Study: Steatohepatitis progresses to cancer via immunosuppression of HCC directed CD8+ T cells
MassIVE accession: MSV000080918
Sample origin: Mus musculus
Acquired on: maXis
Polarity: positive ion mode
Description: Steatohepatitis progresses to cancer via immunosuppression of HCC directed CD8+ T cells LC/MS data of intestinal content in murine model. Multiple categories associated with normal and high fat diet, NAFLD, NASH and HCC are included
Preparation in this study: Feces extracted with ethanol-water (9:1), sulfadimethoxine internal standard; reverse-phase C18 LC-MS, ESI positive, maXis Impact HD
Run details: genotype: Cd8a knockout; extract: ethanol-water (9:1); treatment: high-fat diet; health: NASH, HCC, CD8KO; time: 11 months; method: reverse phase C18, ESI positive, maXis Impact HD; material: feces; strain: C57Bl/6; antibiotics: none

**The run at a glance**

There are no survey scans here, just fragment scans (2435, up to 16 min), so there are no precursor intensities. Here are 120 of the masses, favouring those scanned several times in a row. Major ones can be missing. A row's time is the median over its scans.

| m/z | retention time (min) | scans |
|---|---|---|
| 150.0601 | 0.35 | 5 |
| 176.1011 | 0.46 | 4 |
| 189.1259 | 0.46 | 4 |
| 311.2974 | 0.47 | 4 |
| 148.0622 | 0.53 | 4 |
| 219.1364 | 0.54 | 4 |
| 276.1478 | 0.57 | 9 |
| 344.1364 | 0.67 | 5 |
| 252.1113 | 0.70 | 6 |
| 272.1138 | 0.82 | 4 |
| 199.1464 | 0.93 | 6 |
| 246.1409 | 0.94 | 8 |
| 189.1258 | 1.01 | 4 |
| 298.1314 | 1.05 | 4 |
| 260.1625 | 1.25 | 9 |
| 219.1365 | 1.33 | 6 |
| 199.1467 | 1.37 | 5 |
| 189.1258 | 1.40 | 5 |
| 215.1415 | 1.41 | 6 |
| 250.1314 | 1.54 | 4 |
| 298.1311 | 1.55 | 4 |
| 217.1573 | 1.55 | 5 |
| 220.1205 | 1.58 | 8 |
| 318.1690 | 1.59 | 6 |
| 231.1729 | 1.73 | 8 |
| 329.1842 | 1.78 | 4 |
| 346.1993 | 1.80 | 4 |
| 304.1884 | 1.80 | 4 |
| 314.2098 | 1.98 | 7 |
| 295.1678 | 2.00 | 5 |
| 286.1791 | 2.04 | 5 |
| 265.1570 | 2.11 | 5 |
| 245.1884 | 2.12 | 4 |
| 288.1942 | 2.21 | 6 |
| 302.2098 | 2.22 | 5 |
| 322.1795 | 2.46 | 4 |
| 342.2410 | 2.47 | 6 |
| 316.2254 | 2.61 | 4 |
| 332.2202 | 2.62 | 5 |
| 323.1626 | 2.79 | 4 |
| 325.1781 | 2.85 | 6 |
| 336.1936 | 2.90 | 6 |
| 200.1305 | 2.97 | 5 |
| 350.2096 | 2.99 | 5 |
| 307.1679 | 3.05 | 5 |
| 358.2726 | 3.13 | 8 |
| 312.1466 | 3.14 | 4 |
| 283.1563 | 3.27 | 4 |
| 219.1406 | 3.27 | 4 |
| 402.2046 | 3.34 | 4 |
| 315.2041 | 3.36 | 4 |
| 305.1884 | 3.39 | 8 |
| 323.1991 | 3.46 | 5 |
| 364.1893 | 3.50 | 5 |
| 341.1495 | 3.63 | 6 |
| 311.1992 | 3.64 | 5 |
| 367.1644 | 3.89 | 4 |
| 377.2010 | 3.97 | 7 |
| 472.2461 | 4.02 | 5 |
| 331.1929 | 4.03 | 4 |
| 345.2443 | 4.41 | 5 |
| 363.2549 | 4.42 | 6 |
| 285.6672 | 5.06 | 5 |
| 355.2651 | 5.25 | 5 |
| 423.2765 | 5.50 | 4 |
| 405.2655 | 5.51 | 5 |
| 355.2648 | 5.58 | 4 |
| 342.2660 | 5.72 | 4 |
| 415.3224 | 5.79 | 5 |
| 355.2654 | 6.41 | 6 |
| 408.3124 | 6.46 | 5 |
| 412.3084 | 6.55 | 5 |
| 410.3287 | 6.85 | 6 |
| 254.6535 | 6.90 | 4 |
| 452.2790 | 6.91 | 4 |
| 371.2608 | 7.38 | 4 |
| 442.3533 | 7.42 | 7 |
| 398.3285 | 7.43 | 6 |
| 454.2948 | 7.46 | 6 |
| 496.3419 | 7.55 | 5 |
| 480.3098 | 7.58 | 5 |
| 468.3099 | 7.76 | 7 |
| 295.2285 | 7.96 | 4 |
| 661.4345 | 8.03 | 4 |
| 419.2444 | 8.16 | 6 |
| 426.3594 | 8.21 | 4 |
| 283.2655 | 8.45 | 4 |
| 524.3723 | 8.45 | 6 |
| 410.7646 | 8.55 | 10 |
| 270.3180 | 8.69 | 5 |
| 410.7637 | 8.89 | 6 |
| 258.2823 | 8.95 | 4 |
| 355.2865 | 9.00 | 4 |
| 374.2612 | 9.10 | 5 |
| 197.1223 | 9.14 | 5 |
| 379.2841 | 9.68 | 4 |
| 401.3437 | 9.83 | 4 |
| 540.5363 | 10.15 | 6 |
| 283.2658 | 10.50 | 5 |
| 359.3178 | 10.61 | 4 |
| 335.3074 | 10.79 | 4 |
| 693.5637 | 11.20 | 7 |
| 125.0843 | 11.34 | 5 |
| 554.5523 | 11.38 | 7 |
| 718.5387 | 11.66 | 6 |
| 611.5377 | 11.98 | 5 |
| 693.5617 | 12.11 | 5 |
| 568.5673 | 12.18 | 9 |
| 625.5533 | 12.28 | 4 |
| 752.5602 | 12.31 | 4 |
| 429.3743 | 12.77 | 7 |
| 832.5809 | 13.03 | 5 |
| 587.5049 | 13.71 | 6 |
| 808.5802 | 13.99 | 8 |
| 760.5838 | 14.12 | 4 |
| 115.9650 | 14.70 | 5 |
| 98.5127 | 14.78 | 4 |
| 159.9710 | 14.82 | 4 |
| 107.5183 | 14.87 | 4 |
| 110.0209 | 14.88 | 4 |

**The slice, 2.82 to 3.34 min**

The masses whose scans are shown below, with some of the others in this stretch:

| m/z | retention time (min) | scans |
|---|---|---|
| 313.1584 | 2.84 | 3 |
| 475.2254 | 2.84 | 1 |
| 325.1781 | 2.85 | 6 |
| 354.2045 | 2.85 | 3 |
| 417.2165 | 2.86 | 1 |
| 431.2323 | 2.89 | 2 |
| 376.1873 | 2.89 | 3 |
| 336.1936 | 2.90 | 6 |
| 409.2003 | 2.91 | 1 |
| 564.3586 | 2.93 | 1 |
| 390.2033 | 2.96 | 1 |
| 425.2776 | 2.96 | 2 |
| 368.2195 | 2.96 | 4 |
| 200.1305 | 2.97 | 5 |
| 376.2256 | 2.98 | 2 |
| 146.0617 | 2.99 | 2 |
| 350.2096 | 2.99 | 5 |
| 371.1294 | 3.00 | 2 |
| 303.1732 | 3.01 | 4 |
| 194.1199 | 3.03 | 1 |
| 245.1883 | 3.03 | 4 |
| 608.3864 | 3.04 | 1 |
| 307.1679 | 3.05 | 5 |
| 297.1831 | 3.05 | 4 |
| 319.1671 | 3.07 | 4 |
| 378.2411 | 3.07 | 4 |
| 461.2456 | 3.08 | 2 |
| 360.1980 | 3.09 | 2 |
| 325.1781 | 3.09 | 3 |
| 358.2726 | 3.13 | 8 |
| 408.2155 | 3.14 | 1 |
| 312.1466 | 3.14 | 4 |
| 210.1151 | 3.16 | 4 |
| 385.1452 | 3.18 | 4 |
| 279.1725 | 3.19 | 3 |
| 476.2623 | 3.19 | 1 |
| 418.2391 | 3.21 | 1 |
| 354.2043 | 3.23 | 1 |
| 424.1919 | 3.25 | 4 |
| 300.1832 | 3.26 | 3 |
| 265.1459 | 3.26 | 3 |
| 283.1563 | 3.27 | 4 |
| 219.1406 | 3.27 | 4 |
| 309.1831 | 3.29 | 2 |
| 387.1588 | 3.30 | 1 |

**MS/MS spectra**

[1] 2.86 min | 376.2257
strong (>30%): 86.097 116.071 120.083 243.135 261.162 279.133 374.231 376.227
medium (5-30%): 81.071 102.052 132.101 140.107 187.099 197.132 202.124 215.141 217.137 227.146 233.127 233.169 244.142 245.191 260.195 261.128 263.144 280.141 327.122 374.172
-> Ion C20H30N3O4+, likely [M+H]+ of C20H29N3O4; structure open. A better scan would help confirm this. (p = 0.81).
Peaks:
- 81.071: C6H9+
- 86.097: C5H12N+
- 116.071: C5H10NO2+
- 120.083: C8H10N+
- 140.107: C8H14NO+
- 187.099: C9H15O4+
- 202.124: C13H16NO+
- 215.141: C10H19N2O3+
- 217.137: C13H17N2O+
- 227.146: C16H19O+
- 233.169: C14H21N2O+
- 243.135: C11H19N2O4+
- 261.162: C15H21N2O2+
- 376.227: precursor

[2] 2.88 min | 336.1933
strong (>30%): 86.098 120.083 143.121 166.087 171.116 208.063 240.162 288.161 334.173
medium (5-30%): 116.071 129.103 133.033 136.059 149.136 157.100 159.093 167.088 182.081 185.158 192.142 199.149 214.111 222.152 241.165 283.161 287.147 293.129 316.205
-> Ion formula probably C17H26N3O4+. (p = 0.58).
Candidates for C17H25N3O4 [M+H]+, with the chance of each:
- Gly-Leu-Phe, CC(C)CC(NC(=O)CN)C(=O)NC(Cc1ccccc1)C(=O)O: 31%
- Leu-Gly-Phe, CC(C)CC(N)C(=O)NCC(=O)NC(Cc1ccccc1)C(=O)O: 6%
- Gly-Ile-Phe, CCC(C)C(NC(=O)CN)C(=O)NC(Cc1ccccc1)C(=O)O: 4%
- something else: 59%
Peaks:
- 86.098: C5H12N+
- 116.071: C5H10NO2+
- 120.083: C8H10N+
- 129.103: C6H13N2O+
- 143.121: C7H15N2O+
- 157.100: C7H13N2O2+
- 159.093: C10H11N2+
- 166.087: C9H12NO2+
- 171.116: C8H15N2O2+
- 182.081: C9H12NO3+
- 199.149: C15H19+
- 208.063: C10H10NO4+
- 222.152: C13H20NO2+
- 240.162: C13H22NO3+ (C4H4N2O lost)

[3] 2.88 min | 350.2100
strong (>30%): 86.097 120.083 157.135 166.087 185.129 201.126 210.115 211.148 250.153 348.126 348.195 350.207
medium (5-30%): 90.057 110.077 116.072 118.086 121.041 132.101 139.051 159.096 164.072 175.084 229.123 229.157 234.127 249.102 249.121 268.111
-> Ion C18H28N3O4+, likely [M+H]+ of C18H27N3O4; structure open. A better scan would help confirm this. (p = 0.73).
Candidates for C18H27N3O4 [M+H]+, with the chance of each:
- Phe-Ala-Ile, CCC(C)C(NC(=O)C(C)NC(=O)C(N)Cc1ccccc1)C(=O)O: 25%
- Ala-Phe-Ile, CCC(C)C(NC(=O)C(Cc1ccccc1)NC(=O)C(C)N)C(=O)O: 14%
- Ala-Phe-Leu, CC(C)CC(NC(=O)C(Cc1ccccc1)NC(=O)C(C)N)C(=O)O: 7%
- Phe-Ile-Ala, CCC(C)C(NC(=O)C(N)Cc1ccccc1)C(=O)NC(C)C(=O)O: 3%
- Phe-Ala-Leu, CC(C)CC(NC(=O)C(C)NC(=O)C(N)Cc1ccccc1)C(=O)O: 3%
- something else: 48%
Peaks:
- 86.097: C5H12N+
- 90.057: C3H8NO2+
- 116.072: C5H10NO2+
- 118.086: C5H12NO2+
- 120.083: C8H10N+
- 121.041: C6H5N2O+
- 132.101: C6H14NO2+
- 139.051: C6H7N2O2+
- 157.135: C8H17N2O+
- 164.072: C9H10NO2+
- 166.087: C9H12NO2+
- 185.129: C9H17N2O2+
- 201.126: C9H17N2O3+
- 210.115: C11H16NO3+
- 229.157: C11H21N2O3+
- 234.127: C12H16N3O2+
- 350.207: precursor

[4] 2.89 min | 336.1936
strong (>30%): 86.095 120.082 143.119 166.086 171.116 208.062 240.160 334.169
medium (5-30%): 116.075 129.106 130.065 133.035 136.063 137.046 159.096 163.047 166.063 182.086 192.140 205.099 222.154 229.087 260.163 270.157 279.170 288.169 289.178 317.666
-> Ion C17H26N3O4+, likely [M+H]+ of C17H25N3O4; structure open. (p = 0.89).
Peaks:
- 120.082: C8H10N+
- 130.065: C9H8N+
- 143.119: C7H15N2O+
- 166.063: C7H8N3O2+
- 166.086: C9H12NO2+
- 171.116: C13H15+
- 192.140: C12H18NO+
- 205.099: C11H13N2O2+
- 208.062: C10H10NO4+
- 229.087: C14H13O3+
- 240.160: C13H22NO3+ (C4H4N2O lost)
- 260.163: C11H22N3O4+ (C6H4 lost)
- 279.170: C15H23N2O3+ (C2H3NO lost)

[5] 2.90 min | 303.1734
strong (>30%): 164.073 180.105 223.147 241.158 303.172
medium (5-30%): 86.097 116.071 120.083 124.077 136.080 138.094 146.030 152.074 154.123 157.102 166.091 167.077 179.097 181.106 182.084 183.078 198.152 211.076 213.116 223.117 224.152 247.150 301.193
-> Ion formula probably C17H23N2O3+. A better scan would help confirm this. (p = 0.53).
Peaks:
- 86.097: C5H12N+
- 116.071: C5H10NO2+
- 120.083: C8H10N+
- 124.077: C7H10NO+
- 138.094: C8H12NO+
- 154.123: C9H16NO+
- 157.102: C12H13+
- 164.073: C9H10NO2+
- 180.105: C10H14NO2+
- 182.084: C9H12NO3+
- 183.078: C8H11N2O3+
- 198.152: C11H20NO2+
- 211.076: C14H11O2+
- 223.147: C12H19N2O2+ (C5H4O lost)
- 303.172: precursor

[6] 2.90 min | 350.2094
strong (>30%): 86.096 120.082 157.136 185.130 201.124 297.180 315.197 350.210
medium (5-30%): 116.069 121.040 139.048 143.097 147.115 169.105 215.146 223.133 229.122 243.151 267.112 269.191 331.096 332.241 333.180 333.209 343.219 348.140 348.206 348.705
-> Ion formula probably C18H28N3O4+. (p = 0.57).
Peaks:
- 86.096: C5H12N+
- 120.082: C8H10N+
- 121.040: C6H5N2O+
- 147.115: C6H15N2O2+
- 157.136: C8H17N2O+
- 185.130: C9H17N2O2+
- 201.124: C9H17N2O3+
- 215.146: C15H19O+
- 243.151: C15H19N2O+
- 297.180: C15H25N2O4+ (C3H3N lost)
- 333.180: C18H25N2O4+ (NH3 lost)
- 350.210: precursor

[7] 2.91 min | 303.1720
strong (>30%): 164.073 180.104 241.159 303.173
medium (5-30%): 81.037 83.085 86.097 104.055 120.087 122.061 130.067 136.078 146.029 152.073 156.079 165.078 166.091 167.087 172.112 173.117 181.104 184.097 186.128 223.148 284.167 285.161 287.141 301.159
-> Ion formula probably C17H23N2O3+. A better scan would help confirm this. (p = 0.72).
Peaks:
- 83.085: C6H11+
- 86.097: C5H12N+
- 122.061: C7H8NO+
- 130.067: C9H8N+
- 136.078: C8H10NO+
- 152.073: C8H10NO2+
- 164.073: C9H10NO2+
- 167.087: C13H11+
- 172.112: C12H14N+
- 180.104: C10H14NO2+
- 181.104: C14H13+
- 184.097: C9H14NO3+
- 186.128: C13H16N+
- 285.161: C17H21N2O2+ (H2O lost)
- 287.141: C16H19N2O3+ (CH4 lost)
- 303.173: precursor

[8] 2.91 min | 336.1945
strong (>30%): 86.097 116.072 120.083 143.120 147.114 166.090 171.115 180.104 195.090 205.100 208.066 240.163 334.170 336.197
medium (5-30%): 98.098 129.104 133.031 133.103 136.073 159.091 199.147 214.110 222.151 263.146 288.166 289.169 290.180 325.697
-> Ion formula probably C17H26N3O4+. A better scan would help confirm this. (p = 0.86).
Candidates for C17H25N3O4 [M+H]+, with the chance of each:
- Phe-Ala-Val, CC(NC(=O)C(N)Cc1ccccc1)C(=O)NC(C(=O)O)C(C)C: 12%
- Phe-Gly-Leu, CC(C)CC(NC(=O)CNC(=O)C(N)Cc1ccccc1)C(=O)O: 9%
- Leu-Gly-Phe, CC(C)CC(N)C(=O)NCC(=O)NC(Cc1ccccc1)C(=O)O: 7%
- Gly-Phe-Ile, CCC(C)C(NC(=O)C(Cc1ccccc1)NC(=O)CN)C(=O)O: 7%
- Phe-Gly-Ile, CCC(C)C(NC(=O)CNC(=O)C(N)Cc1ccccc1)C(=O)O: 5%
- something else: 60%
Peaks:
- 86.097: C5H12N+
- 98.098: C6H12N+
- 116.072: C5H10NO2+
- 120.083: C8H10N+
- 129.104: C6H13N2O+
- 133.031: C8H5O2+
- 133.103: C10H13+
- 136.073: C3H10N3O3+
- 143.120: C7H15N2O+
- 147.114: C6H15N2O2+
- 171.115: C8H15N2O2+
- 180.104: C10H14NO2+
- 205.100: C11H13N2O2+
- 214.110: C10H16NO4+
- 222.151: C13H20NO2+
- 240.163: C13H22NO3+ (C4H4N2O lost)
- 336.197: precursor

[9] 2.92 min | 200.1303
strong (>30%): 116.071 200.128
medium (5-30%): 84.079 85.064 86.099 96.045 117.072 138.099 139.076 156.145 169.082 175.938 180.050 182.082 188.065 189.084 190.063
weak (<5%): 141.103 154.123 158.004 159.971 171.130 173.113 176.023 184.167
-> The ion is C10H18NO3+. A better scan would help confirm this.

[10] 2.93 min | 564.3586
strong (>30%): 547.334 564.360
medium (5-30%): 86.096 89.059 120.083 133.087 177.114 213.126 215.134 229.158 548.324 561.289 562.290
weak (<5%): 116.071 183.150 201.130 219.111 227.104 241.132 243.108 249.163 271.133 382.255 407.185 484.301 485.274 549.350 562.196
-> Ion formula probably C24H54NO13+. (p = 0.63).
Peaks:
- 89.059: C4H9O2+
- 133.087: C6H13O3+
- 177.114: C8H17O4+
- 201.130: C14H17O+
- 229.158: C16H21O+
- 243.108: C8H19O8+
- 249.163: C19H21+
- 271.133: C17H19O3+
- 547.334: C24H51O13+ (NH3 lost)
- 564.360: precursor

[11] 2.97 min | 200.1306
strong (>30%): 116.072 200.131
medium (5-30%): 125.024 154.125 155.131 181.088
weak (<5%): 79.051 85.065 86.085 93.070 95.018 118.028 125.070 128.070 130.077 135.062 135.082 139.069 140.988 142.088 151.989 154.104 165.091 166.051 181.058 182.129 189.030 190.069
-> Ion C10H18NO3+, likely [M+H]+ of C10H17NO3; structure open. A better scan would help confirm this. (p = 0.83).
Peaks:
- 85.065: C5H9O+
- 93.070: C7H9+
- 116.072: C5H10NO2+ (C5H8O lost)
- 128.070: C6H10NO2+ (C4H8O lost)
- 135.082: C9H11O+
- 142.088: C7H12NO2+ (C3H6O lost)
- 154.125: C9H16NO+ (CH2O2 lost)
- 165.091: C10H13O2+ (H2O + NH3 lost)
- 200.131: precursor

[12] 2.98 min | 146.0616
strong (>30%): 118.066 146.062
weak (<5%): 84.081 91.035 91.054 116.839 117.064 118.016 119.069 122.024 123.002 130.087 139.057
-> Ion formula probably C9H8NO+. (p = 0.88). Likely class: Indoles and derivatives. A better scan would help confirm this.
Peaks:
- 91.054: C7H7+ (C2HNO lost)
- 118.066: C8H8N+ (CO lost)
- 146.062: precursor

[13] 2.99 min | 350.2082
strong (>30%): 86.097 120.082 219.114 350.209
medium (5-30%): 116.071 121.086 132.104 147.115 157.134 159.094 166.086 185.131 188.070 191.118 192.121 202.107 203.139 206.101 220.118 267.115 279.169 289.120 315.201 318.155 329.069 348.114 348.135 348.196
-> Ion C18H28N3O4+, likely [M+H]+ of C18H27N3O4; structure open. (p = 0.82).
Candidates for C18H27N3O4 [M+H]+, with the chance of each:
- Ala-Phe-Leu, CC(C)CC(NC(=O)C(Cc1ccccc1)NC(=O)C(C)N)C(=O)O: 14%
- Phe-Ala-Leu, CC(C)CC(NC(=O)C(C)NC(=O)C(N)Cc1ccccc1)C(=O)O: 12%
- Ala-Leu-Phe, CC(C)CC(NC(=O)C(C)N)C(=O)NC(Cc1ccccc1)C(=O)O: 6%
- Phe-Ala-Ile, CCC(C)C(NC(=O)C(C)NC(=O)C(N)Cc1ccccc1)C(=O)O: 6%
- Leu-Ala-Phe, CC(C)CC(N)C(=O)NC(C)C(=O)NC(Cc1ccccc1)C(=O)O: 5%
- something else: 57%
Peaks:
- 86.097: C5H12N+
- 116.071: C5H10NO2+
- 120.082: C8H10N+
- 132.104: C6H14NO2+
- 147.115: C6H15N2O2+
- 157.134: C8H17N2O+
- 159.094: C10H11N2+
- 166.086: C9H12NO2+
- 185.131: C9H17N2O2+
- 188.070: C6H10N3O4+
- 191.118: C11H15N2O+
- 202.107: C9H16NO4+
- 203.139: C9H19N2O3+
- 219.114: C12H15N2O2+
- 279.169: C15H23N2O3+ (C3H5NO lost)
- 350.209: precursor

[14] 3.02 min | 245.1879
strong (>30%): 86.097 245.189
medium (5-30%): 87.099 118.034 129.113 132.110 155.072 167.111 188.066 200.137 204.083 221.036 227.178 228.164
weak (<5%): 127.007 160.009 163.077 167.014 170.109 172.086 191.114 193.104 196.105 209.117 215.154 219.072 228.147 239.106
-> Ion C12H25N2O3+, likely [M+H]+ of C12H24N2O3; structure open. (p = 0.79). Likely class: Carboxylic acids and derivatives.
Peaks:
- 86.097: C5H12N+
- 227.178: C12H23N2O2+ (H2O lost)
- 228.164: C12H22NO3+ (NH3 lost)
- 245.189: precursor

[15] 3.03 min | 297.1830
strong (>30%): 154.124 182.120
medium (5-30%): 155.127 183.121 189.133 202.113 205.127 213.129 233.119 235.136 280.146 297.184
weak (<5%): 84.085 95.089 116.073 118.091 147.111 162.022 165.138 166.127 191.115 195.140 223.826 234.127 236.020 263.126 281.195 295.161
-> Ion formula probably C15H25N2O4+. (p = 0.79).
Peaks:
- 116.073: C5H10NO2+
- 154.124: C9H16NO+
- 182.120: C10H16NO2+
- 233.119: C14H17O3+
- 235.136: C14H19O3+ (CH6N2O lost)
- 297.184: precursor

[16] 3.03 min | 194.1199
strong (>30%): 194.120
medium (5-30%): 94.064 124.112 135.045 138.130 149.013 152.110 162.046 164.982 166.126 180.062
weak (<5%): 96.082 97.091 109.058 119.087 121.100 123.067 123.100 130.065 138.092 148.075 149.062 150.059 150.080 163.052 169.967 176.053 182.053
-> Ion formula probably C11H16NO2+. A better scan would help confirm this.

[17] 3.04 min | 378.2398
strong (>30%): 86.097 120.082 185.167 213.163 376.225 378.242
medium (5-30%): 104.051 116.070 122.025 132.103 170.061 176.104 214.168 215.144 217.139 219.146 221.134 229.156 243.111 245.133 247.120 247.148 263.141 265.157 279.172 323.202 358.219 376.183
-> Ion C20H32N3O4+, likely [M+H]+ of C20H31N3O4; structure open. (p = 0.94). Likely class: Polypeptides.
Candidates for C20H31N3O4 [M+H]+, with the chance of each:
- Leu-Val-Phe, CC(C)CC(N)C(=O)NC(C(=O)NC(Cc1ccccc1)C(=O)O)C(C)C: 15%
- Ile-Val-Phe, CCC(C)C(N)C(=O)NC(C(=O)NC(Cc1ccccc1)C(=O)O)C(C)C: 8%
- Val-Ile-Phe, CCC(C)C(NC(=O)C(N)C(C)C)C(=O)NC(Cc1ccccc1)C(=O)O: 5%
- Val-Leu-Phe, CC(C)CC(NC(=O)C(N)C(C)C)C(=O)NC(Cc1ccccc1)C(=O)O: 4%
- something else: 68%
Peaks:
- 86.097: C5H12N+
- 104.051: C7H6N+
- 116.070: C5H10NO2+
- 120.082: C8H10N+
- 122.025: C6H4NO2+
- 132.103: C6H14NO2+
- 170.061: C11H8NO+
- 176.104: C6H14N3O3+
- 185.167: C10H21N2O+
- 213.163: C11H21N2O2+
- 215.144: C15H19O+
- 221.134: C17H17+
- 229.156: C11H21N2O3+
- 263.141: C14H19N2O3+
- 265.157: C14H21N2O3+
- 279.172: C15H23N2O3+ (C5H9NO lost)
- 378.242: precursor

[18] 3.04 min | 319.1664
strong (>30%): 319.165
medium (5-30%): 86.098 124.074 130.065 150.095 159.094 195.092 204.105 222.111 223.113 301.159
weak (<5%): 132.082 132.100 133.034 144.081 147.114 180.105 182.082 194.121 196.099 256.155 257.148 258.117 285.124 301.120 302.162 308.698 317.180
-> Ion C17H23N2O4+, likely [M+H]+ of C17H22N2O4; structure open. A better scan would help confirm this. (p = 0.74).
Candidates for C17H22N2O4 [M+H]+, with the chance of each:
- CCc1c(Cc2[nH]c(C(=O)O)c(C)c2CC)[nH]c(C(=O)O)c1C: 10%
- something else: 90%
Peaks:
- 86.098: C5H12N+
- 130.065: C9H8N+
- 132.082: C9H10N+
- 144.081: C10H10N+
- 147.114: C6H15N2O2+
- 159.094: C10H11N2+
- 180.105: C10H14NO2+
- 182.082: C9H12NO3+
- 194.121: C11H16NO2+
- 196.099: C10H14NO3+
- 204.105: C12H14NO2+
- 258.117: C15H16NO3+ (C2H7NO lost)
- 285.124: C16H17N2O3+
- 301.159: C17H21N2O3+ (H2O lost)
- 319.165: precursor

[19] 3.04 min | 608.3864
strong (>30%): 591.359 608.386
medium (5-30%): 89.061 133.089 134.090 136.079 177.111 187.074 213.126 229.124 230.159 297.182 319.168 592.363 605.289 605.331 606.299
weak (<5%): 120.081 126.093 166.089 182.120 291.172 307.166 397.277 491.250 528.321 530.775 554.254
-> Ion formula probably C26H58NO14+. (p = 0.75).
Peaks:
- 89.061: C4H9O2+
- 166.089: C9H12NO2+
- 182.120: C10H16NO2+
- 229.124: C15H17O2+
- 230.159: C15H20NO+
- 319.168: C22H23O2+
- 591.359: C26H55O14+ (NH3 lost)
- 608.386: precursor

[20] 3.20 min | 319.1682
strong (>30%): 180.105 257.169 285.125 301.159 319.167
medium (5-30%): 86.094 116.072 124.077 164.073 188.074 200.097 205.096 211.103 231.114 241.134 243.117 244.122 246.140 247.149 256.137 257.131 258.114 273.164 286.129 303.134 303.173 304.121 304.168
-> Ion formula probably C17H23N2O4+. A better scan would help confirm this. (p = 0.65).
Peaks:
- 116.072: C5H10NO2+
- 124.077: C7H10NO+
- 164.073: C9H10NO2+
- 180.105: C10H14NO2+
- 188.074: C11H10NO2+
- 231.114: C13H15N2O2+ (C4H8O2 lost)
- 241.134: C15H17N2O+ (C2H6O3 lost)
- 243.117: C14H15N2O2+ (C3H8O2 lost)
- 247.149: C14H19N2O2+ (C3H4O2 lost)
- 256.137: C16H18NO2+ (CH5NO2 lost)
- 257.131: C15H17N2O2+ (C2H6O2 lost)
- 257.169: C16H21N2O+ (CH2O3 lost)
- 258.114: C15H16NO3+ (C2H7NO lost)
- 273.164: C16H21N2O2+ (CH2O2 lost)
- 285.125: C16H17N2O3+
- 301.159: C17H21N2O3+ (H2O lost)
- 303.134: C16H19N2O4+ (CH4 lost)
- 319.167: precursor

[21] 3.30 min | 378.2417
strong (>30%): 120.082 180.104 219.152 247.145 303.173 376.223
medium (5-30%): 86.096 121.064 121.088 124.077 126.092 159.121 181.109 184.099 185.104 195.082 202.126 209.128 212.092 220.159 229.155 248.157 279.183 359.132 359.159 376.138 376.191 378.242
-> Ion C20H32N3O4+, likely [M+H]+ of C20H31N3O4; structure open. A better scan would help confirm this. (p = 0.74).
Candidates for C20H31N3O4 [M+H]+, with the chance of each:
- Phe-Val-Leu, CC(C)CC(NC(=O)C(NC(=O)C(N)Cc1ccccc1)C(C)C)C(=O)O: 17%
- Phe-Val-Ile, CCC(C)C(NC(=O)C(NC(=O)C(N)Cc1ccccc1)C(C)C)C(=O)O: 4%
- something else: 79%
Peaks:
- 86.096: C5H12N+
- 120.082: C8H10N+
- 124.077: C7H10NO+
- 126.092: C7H12NO+
- 180.104: C10H14NO2+
- 184.099: C9H14NO3+
- 195.082: C14H11O+
- 202.126: C13H16NO+
- 209.128: C11H17N2O2+
- 212.092: C10H14NO4+
- 219.152: C13H19N2O+
- 229.155: C11H21N2O3+
- 247.145: C14H19N2O2+
- 303.173: C17H23N2O3+ (C3H9NO lost)
- 378.242: precursor

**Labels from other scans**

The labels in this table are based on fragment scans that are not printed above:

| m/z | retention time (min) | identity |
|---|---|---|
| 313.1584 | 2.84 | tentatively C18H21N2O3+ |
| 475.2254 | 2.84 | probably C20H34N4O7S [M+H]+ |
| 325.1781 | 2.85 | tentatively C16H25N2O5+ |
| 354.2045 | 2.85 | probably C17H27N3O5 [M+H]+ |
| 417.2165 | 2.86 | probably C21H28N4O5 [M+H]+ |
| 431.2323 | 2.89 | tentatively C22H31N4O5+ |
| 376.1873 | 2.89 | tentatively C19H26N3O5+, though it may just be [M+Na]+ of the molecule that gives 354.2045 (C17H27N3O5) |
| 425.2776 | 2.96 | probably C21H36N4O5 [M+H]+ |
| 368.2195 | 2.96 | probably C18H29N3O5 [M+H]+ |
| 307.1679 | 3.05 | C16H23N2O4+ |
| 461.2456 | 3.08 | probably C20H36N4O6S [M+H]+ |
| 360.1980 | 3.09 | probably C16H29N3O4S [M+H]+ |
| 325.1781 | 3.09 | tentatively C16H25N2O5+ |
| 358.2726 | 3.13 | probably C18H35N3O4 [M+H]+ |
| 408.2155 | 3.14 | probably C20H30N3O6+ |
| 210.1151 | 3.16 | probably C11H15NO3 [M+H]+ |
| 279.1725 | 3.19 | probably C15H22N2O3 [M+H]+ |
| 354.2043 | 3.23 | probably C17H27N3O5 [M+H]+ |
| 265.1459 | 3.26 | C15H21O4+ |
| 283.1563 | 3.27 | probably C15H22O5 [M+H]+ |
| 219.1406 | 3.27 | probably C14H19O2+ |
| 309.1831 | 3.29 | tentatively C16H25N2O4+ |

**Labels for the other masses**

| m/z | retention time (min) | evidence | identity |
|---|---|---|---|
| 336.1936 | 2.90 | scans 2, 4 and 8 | probably C17H25N3O4 [M+H]+ |
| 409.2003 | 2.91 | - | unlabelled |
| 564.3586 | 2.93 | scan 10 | tentatively C24H54NO13+ |
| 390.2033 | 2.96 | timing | probably [M+Na]+ of the molecule that gives 368.2195 (C18H29N3O5) |
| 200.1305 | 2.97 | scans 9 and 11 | probably C10H17NO3 [M+H]+ |
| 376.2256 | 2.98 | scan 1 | probably C20H29N3O4 [M+H]+ |
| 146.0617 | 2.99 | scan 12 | tentatively C9H8NO+ |
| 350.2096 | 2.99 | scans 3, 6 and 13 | probably C18H27N3O4 [M+H]+ |
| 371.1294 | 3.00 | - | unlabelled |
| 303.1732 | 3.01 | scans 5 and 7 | tentatively C17H23N2O3+ |
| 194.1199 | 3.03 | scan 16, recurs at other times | tentatively C11H16NO2+ (perhaps background, or a peak's tail) |
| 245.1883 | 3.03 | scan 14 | probably C12H24N2O3 [M+H]+ |
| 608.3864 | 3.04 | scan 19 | tentatively C26H58NO14+ |
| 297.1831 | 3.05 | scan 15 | tentatively C15H25N2O4+ |
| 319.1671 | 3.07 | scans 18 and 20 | probably C17H22N2O4 [M+H]+ |
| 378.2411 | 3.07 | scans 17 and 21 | probably C20H31N3O4 [M+H]+ |
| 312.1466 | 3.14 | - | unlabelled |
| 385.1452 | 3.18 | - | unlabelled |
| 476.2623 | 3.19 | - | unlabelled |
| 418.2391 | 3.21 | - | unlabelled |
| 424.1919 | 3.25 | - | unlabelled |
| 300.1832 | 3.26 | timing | probably [M+NH4]+ of the molecule that gives 283.1563 (C15H22O5) |
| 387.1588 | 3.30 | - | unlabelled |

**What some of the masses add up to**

- At 2.96 min, 2 masses probably come from one molecule, C18H29N3O5: 368.2195 [M+H]+ and 390.2033 [M+Na]+.
- At 3.27 min, 2 masses probably come from one molecule, C15H22O5: 283.1563 [M+H]+ and 300.1832 [M+NH4]+.